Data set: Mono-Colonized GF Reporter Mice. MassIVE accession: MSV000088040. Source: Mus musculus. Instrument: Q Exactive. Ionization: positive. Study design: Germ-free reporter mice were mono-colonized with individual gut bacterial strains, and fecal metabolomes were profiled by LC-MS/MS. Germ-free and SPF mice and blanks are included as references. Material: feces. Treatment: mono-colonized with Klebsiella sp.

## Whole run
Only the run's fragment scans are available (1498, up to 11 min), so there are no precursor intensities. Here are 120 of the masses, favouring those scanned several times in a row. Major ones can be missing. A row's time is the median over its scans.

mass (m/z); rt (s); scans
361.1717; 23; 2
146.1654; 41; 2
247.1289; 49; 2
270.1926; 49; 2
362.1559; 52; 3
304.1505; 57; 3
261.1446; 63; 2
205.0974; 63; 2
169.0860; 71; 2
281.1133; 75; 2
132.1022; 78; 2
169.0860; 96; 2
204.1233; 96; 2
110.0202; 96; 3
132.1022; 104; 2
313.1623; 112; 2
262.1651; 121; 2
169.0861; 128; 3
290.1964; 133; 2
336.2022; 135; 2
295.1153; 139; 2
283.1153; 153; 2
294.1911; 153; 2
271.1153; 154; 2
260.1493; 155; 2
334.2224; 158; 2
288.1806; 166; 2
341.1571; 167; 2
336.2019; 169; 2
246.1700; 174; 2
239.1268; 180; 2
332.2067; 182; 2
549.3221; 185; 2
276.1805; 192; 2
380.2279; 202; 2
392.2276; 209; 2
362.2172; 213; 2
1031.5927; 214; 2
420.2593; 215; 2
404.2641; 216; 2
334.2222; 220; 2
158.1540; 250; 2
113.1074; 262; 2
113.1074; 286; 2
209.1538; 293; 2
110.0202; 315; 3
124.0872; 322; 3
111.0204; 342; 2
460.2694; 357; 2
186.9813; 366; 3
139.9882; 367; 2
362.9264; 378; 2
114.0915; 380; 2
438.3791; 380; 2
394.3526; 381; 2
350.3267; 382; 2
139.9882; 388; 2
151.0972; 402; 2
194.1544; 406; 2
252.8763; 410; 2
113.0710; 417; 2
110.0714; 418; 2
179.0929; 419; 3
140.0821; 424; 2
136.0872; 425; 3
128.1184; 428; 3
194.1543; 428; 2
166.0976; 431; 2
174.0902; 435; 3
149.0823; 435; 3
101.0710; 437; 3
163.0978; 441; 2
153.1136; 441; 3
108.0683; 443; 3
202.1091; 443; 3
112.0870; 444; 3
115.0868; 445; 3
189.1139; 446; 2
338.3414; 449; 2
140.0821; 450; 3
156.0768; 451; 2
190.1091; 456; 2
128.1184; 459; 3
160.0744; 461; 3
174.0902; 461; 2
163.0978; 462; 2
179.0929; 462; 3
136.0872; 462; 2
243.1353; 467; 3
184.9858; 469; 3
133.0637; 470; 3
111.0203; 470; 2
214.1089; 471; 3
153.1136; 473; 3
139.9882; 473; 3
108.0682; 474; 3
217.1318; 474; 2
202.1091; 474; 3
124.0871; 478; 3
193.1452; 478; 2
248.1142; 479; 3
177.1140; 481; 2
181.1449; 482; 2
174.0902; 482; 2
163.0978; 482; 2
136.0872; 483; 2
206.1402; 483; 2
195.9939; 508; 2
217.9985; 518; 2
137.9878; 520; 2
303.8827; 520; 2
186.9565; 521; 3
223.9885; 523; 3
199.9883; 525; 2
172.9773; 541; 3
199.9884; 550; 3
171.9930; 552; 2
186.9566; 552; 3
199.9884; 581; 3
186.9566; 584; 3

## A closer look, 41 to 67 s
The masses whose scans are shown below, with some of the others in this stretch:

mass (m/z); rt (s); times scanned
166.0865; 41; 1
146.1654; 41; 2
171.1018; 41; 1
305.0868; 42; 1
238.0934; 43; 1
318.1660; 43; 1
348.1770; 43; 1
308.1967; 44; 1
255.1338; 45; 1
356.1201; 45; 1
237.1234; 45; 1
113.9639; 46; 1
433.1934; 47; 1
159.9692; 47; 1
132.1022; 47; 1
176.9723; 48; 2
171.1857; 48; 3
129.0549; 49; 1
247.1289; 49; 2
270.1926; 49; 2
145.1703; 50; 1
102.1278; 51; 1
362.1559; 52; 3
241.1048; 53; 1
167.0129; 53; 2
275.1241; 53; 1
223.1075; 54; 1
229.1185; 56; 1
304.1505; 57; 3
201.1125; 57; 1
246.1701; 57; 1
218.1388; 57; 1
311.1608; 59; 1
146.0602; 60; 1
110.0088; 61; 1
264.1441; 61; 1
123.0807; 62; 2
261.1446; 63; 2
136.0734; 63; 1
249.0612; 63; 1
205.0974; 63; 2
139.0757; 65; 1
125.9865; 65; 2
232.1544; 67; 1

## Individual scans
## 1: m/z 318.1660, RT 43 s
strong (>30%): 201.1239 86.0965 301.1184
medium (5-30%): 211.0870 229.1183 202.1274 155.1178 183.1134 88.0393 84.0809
Likely formula C13H23N3O6 ([M+H]+, ion C13H24N3O6+).
Candidates for C13H23N3O6 [M+H]+, with the chance of each: Asp-Ile-Ala, CCC(C)C(NC(=O)C(N)CC(=O)O)C(=O)NC(C)C(=O)O: 0.16; Leu-Asp-Ala, CC(C)CC(N)C(=O)NC(CC(=O)O)C(=O)NC(C)C(=O)O: 0.09; Asp-Leu-Ala, CC(C)CC(NC(=O)C(N)CC(=O)O)C(=O)NC(C)C(=O)O: 0.07; Ile-Asp-Ala, CCC(C)C(N)C(=O)NC(CC(=O)O)C(=O)NC(C)C(=O)O: 0.04; other: 0.64
Annotated peaks: 229.1183: C10H17N2O4+ loss of C3H7NO2; 201.1239: C9H17N2O3+; 183.1134: C9H15N2O2+; 155.1178: C8H15N2O+; 88.0393: C3H6NO2+; 86.0965: C5H12N+; 84.0809: C5H10N+

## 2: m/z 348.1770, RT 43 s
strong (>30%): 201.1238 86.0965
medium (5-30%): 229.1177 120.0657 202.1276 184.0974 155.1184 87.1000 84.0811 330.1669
Likely formula C14H25N3O7 ([M+H]+, ion C14H26N3O7+).
Candidates for C14H25N3O7 [M+H]+, with the chance of each: Asp-Leu-Thr, CC(C)CC(NC(=O)C(N)CC(=O)O)C(=O)NC(C(=O)O)C(C)O: 0.20; Asp-Ile-Thr, CCC(C)C(NC(=O)C(N)CC(=O)O)C(=O)NC(C(=O)O)C(C)O: 0.13; other: 0.67
Annotated peaks: 330.1669: C14H24N3O6+ loss of H2O; 229.1177: C10H17N2O4+; 201.1238: C9H17N2O3+; 184.0974: C9H14NO3+; 155.1184: C8H15N2O+; 120.0657: C4H10NO3+; 86.0965: C5H12N+; 84.0811: C5H10N+

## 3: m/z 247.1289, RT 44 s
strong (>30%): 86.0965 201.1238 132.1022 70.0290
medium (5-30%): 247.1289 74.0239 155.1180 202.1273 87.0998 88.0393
Likely formula C10H18N2O5 ([M+H]+, ion C10H19N2O5+).
Candidates for C10H18N2O5 [M+H]+, with the chance of each: beta-Aspartylleucine, CC(C)CC(NC(=O)CC(N)C(=O)O)C(=O)O: 0.43; Asp-Ile, CCC(C)C(NC(=O)C(N)CC(=O)O)C(=O)O: 0.03; other: 0.54
Annotated peaks: 247.1289: precursor; 201.1238: C9H17N2O3+ loss of CH2O2; 155.1180: C8H15N2O+ loss of C2H4O4; 132.1022: C6H14NO2+; 88.0393: C3H6NO2+; 86.0965: C5H12N+; 74.0239: C2H4NO2+; 70.0290: C3H4NO+

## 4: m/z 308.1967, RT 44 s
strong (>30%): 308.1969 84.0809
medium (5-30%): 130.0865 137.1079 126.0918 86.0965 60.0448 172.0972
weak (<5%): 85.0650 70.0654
Composition C16H26N3O3+; not identified further.
Annotated peaks: 308.1969: precursor; 172.0972: C8H14NO3+; 137.1079: C8H13N2+; 130.0865: C6H12NO2+; 126.0918: C7H12NO+; 86.0965: C5H12N+; 85.0650: C5H9O+; 84.0809: C5H10N+; 70.0654: C4H8N+; 60.0448: C2H6NO+

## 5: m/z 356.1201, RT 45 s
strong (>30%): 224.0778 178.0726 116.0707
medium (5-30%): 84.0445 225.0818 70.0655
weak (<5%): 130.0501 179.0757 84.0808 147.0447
Likely formula C13H17N5O7 ([M+H]+, ion C13H18N5O7+). Class: Purine nucleosides.
Candidates for C13H17N5O7 [M+H]+, with the chance of each: CC(Nc1nc(O)c2ncn(C3OC(CO)C(O)C3O)c2n1)C(=O)O: 0.39; CC(C(=O)O)C12N=CN(C3OC(CO)C(O)C3O)C1=NC(=N)NC2=O: 0.04; other: 0.57
Annotated peaks: 224.0778: C8H10N5O3+; 178.0726: C7H8N5O+; 130.0501: C5H8NO3+; 116.0707: C5H10NO2+; 84.0445: C4H6NO+; 70.0655: C4H8N+

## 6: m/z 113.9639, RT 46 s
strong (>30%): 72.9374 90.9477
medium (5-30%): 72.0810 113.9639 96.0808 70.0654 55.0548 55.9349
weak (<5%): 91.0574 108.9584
Likely iron adduct ion: FeC2H4NO+. A better scan would help confirm this.

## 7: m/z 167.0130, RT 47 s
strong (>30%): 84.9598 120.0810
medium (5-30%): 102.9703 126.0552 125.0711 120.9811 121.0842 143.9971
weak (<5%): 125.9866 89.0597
Likely calcium adduct ion: CaC5H7N2O2+.

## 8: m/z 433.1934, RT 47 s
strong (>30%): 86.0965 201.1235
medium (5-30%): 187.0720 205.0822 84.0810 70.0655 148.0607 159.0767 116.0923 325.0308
Likely formula C17H28N4O9 ([M+H]+, ion C17H29N4O9+).
Annotated peaks: 205.0822: C7H13N2O5+; 201.1235: C9H17N2O3+; 187.0720: C7H11N2O4+; 159.0767: C6H11N2O3+; 148.0607: C5H10NO4+; 86.0965: C5H12N+; 84.0810: C5H10N+; 70.0655: C4H8N+

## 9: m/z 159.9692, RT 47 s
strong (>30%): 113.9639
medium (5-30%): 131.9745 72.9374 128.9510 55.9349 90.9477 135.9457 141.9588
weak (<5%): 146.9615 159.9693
Reads as inorganic or metal-containing ion.

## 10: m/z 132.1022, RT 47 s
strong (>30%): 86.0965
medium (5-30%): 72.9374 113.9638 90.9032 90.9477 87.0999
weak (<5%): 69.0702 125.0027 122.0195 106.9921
Composition C6H14NO2+; not identified further. May be an in-source fragment.
Annotated peaks: 86.0965: C5H12N+ loss of CH2O2; 69.0702: C5H9+ loss of CH5NO2

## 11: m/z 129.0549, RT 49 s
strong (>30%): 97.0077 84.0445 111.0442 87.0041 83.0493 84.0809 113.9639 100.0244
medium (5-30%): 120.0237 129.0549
Precursor loses H2O to 111.0442, CH2O2 to 83.0493. Low-mass fragments fit 111.0442 C6H7O2+, 84.0445 C4H6NO+, 83.0493 C5H7O+.

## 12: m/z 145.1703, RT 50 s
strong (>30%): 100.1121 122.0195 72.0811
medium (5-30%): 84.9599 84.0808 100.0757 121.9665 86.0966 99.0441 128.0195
Likely formula C8H20N2 ([M+H]+, ion C8H21N2+).
Annotated peaks: 100.1121: C6H14N+ loss of C2H7N; 86.0966: C5H12N+ loss of C3H9N; 72.0811: C4H10N+ loss of C4H11N

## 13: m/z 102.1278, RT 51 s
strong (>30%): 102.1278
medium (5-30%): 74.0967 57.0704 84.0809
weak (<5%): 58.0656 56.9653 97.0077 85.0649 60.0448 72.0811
[M+H]+ of C6H15N; best candidate, uncertain: Triethylamine, CCN(CC)CC.
Candidates for C6H15N [M+H]+, with the chance of each: Triethylamine, CCN(CC)CC: 0.70; N,N-dimethylbutylamine, CCCCN(C)C: 0.03; other: 0.27
Annotated peaks: 102.1278: precursor; 74.0967: C4H12N+ loss of C2H4; 72.0811: C4H10N+ loss of C2H6; 58.0656: C3H8N+ loss of C3H8; 57.0704: C4H9+ loss of C2H7N

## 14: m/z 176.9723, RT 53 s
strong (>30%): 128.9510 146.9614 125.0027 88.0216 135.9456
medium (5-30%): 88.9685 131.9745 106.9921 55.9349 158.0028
Reads as inorganic or metal-containing ion.

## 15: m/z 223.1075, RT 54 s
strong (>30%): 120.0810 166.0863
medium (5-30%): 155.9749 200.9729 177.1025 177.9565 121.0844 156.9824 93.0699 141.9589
Likely Glycyl-phenylalanine, NCC(=O)NC(Cc1ccccc1)C(=O)O or a close isomer (C11H14N2O3, [M+H]+).
Annotated peaks: 177.1025: C10H13N2O+ loss of CH2O2; 166.0863: C9H12NO2+ loss of C2H3NO; 120.0810: C8H10N+; 93.0699: C7H9+

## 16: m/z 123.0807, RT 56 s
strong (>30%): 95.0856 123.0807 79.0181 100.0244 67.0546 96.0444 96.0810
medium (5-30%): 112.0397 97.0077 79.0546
Composition C8H11O+; not identified further.

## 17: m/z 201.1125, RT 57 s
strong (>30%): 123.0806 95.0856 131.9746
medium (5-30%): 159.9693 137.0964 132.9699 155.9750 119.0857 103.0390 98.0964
Likely formula C10H16O4 ([M+H]+, ion C10H17O4+).
Annotated peaks: 137.0964: C9H13O+ loss of CH2O2 + H2O; 123.0806: C8H11O+ loss of C2H6O3; 119.0857: C9H11+; 103.0390: C4H7O3+ loss of C6H10O; 95.0856: C7H11+

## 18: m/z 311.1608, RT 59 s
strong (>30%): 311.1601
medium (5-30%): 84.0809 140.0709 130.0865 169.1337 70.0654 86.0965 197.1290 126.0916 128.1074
Likely formula C15H22N2O5 ([M+H]+, ion C15H23N2O5+). Class: Carboxylic acids and derivatives.
Annotated peaks: 311.1601: precursor; 197.1290: C10H17N2O2+; 169.1337: C9H17N2O+; 140.0709: C7H10NO2+; 130.0865: C6H12NO2+; 128.1074: C7H14NO+; 126.0916: C7H12NO+; 86.0965: C5H12N+; 84.0809: C5H10N+; 70.0654: C4H8N+

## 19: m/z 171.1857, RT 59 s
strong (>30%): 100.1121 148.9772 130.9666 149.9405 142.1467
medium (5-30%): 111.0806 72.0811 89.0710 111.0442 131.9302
Composition C10H23N2+; not identified further. A better scan would help confirm this. Much of the strong signal is not assigned to this ion.

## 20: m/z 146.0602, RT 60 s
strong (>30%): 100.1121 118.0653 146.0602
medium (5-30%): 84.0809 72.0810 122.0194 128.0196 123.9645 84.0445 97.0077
Composition C9H8NO+; not identified further. A better scan would help confirm this. Much of the strong signal is not assigned to this ion.

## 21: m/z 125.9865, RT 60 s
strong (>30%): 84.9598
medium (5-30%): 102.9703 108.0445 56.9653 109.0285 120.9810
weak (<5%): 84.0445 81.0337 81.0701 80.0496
Likely calcium adduct ion: CaC3H4NO2+.

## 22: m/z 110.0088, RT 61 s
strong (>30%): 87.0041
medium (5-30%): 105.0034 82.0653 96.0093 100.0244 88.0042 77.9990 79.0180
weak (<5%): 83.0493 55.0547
Likely magnesium adduct ion: MgC3H4NO2+.

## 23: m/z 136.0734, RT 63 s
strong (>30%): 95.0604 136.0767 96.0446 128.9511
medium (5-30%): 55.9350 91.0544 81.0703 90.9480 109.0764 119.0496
Tentative composition C8H10NO+.

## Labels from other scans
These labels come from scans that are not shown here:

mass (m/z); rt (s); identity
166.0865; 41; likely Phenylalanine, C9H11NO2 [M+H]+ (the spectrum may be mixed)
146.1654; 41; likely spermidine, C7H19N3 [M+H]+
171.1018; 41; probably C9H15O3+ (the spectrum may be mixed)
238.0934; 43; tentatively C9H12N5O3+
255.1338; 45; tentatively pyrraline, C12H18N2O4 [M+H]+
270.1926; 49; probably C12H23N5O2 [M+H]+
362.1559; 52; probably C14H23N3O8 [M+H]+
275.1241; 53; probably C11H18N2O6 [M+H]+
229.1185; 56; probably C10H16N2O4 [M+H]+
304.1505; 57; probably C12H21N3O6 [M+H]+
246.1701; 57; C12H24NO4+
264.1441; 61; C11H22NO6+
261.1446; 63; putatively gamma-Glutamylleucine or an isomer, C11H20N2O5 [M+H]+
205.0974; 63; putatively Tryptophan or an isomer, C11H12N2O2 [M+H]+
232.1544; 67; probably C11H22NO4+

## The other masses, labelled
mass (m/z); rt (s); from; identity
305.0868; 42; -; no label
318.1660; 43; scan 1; probably C13H23N3O6 [M+H]+
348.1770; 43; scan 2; probably C14H25N3O7 [M+H]+
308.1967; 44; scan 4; C16H26N3O3+
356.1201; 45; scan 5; probably C13H17N5O7 [M+H]+
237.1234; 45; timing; probably [M+H-H2O]+ of the molecule that gives 255.1338 (tentatively pyrraline)
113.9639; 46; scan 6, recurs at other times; probably an iron adduct ion (perhaps background, or a peak's tail)
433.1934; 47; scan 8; probably C17H28N4O9 [M+H]+
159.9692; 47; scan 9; probably an inorganic or metal-containing ion
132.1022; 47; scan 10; C6H14NO2+
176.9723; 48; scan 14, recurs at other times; probably an inorganic or metal-containing ion (perhaps background, or a peak's tail)
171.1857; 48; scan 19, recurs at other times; probably C10H23N2+ (the spectrum may be mixed) (perhaps background, or a peak's tail)
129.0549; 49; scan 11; no label
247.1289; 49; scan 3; probably C10H18N2O5 [M+H]+
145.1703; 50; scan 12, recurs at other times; probably C8H20N2 [M+H]+ (perhaps background, or a peak's tail)
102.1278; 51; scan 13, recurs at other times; tentatively Triethylamine, C6H15N [M+H]+, usually a lab contaminant (perhaps background, or a peak's tail)
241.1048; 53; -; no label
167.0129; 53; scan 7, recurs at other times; probably a calcium adduct ion (perhaps background, or a peak's tail)
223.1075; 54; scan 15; likely Glycyl-phenylalanine or an isomer, C11H14N2O3 [M+H]+
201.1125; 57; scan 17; probably C10H16O4 [M+H]+
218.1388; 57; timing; probably [M+NH4]+ of the molecule that gives 201.1125 (C10H16O4)
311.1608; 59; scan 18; probably C15H22N2O5 [M+H]+
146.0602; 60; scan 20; probably C9H8NO+ (the spectrum may be mixed)
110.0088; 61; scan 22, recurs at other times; probably a magnesium adduct ion (perhaps background, or a peak's tail)
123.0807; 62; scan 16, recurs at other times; probably C8H11O+ (perhaps background, or a peak's tail)
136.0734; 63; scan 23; tentatively C8H10NO+
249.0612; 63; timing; probably [M+2Na-H]+ of the molecule that gives 205.0974 (putatively Tryptophan or an isomer)
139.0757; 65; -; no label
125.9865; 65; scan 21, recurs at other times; probably a calcium adduct ion (perhaps background, or a peak's tail)

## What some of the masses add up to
- At 45 s, 2 masses probably come from one molecule, tentatively pyrraline (C12H18N2O4): 255.1338 [M+H]+ and 237.1234 [M+H-H2O]+.
- At 57 s, 2 masses probably come from one molecule, C10H16O4: 201.1125 [M+H]+ and 218.1388 [M+NH4]+.
- At 63 s, 2 masses probably come from one molecule, putatively Tryptophan or an isomer (C11H12N2O2): 205.0974 [M+H]+ and 249.0612 [M+2Na-H]+.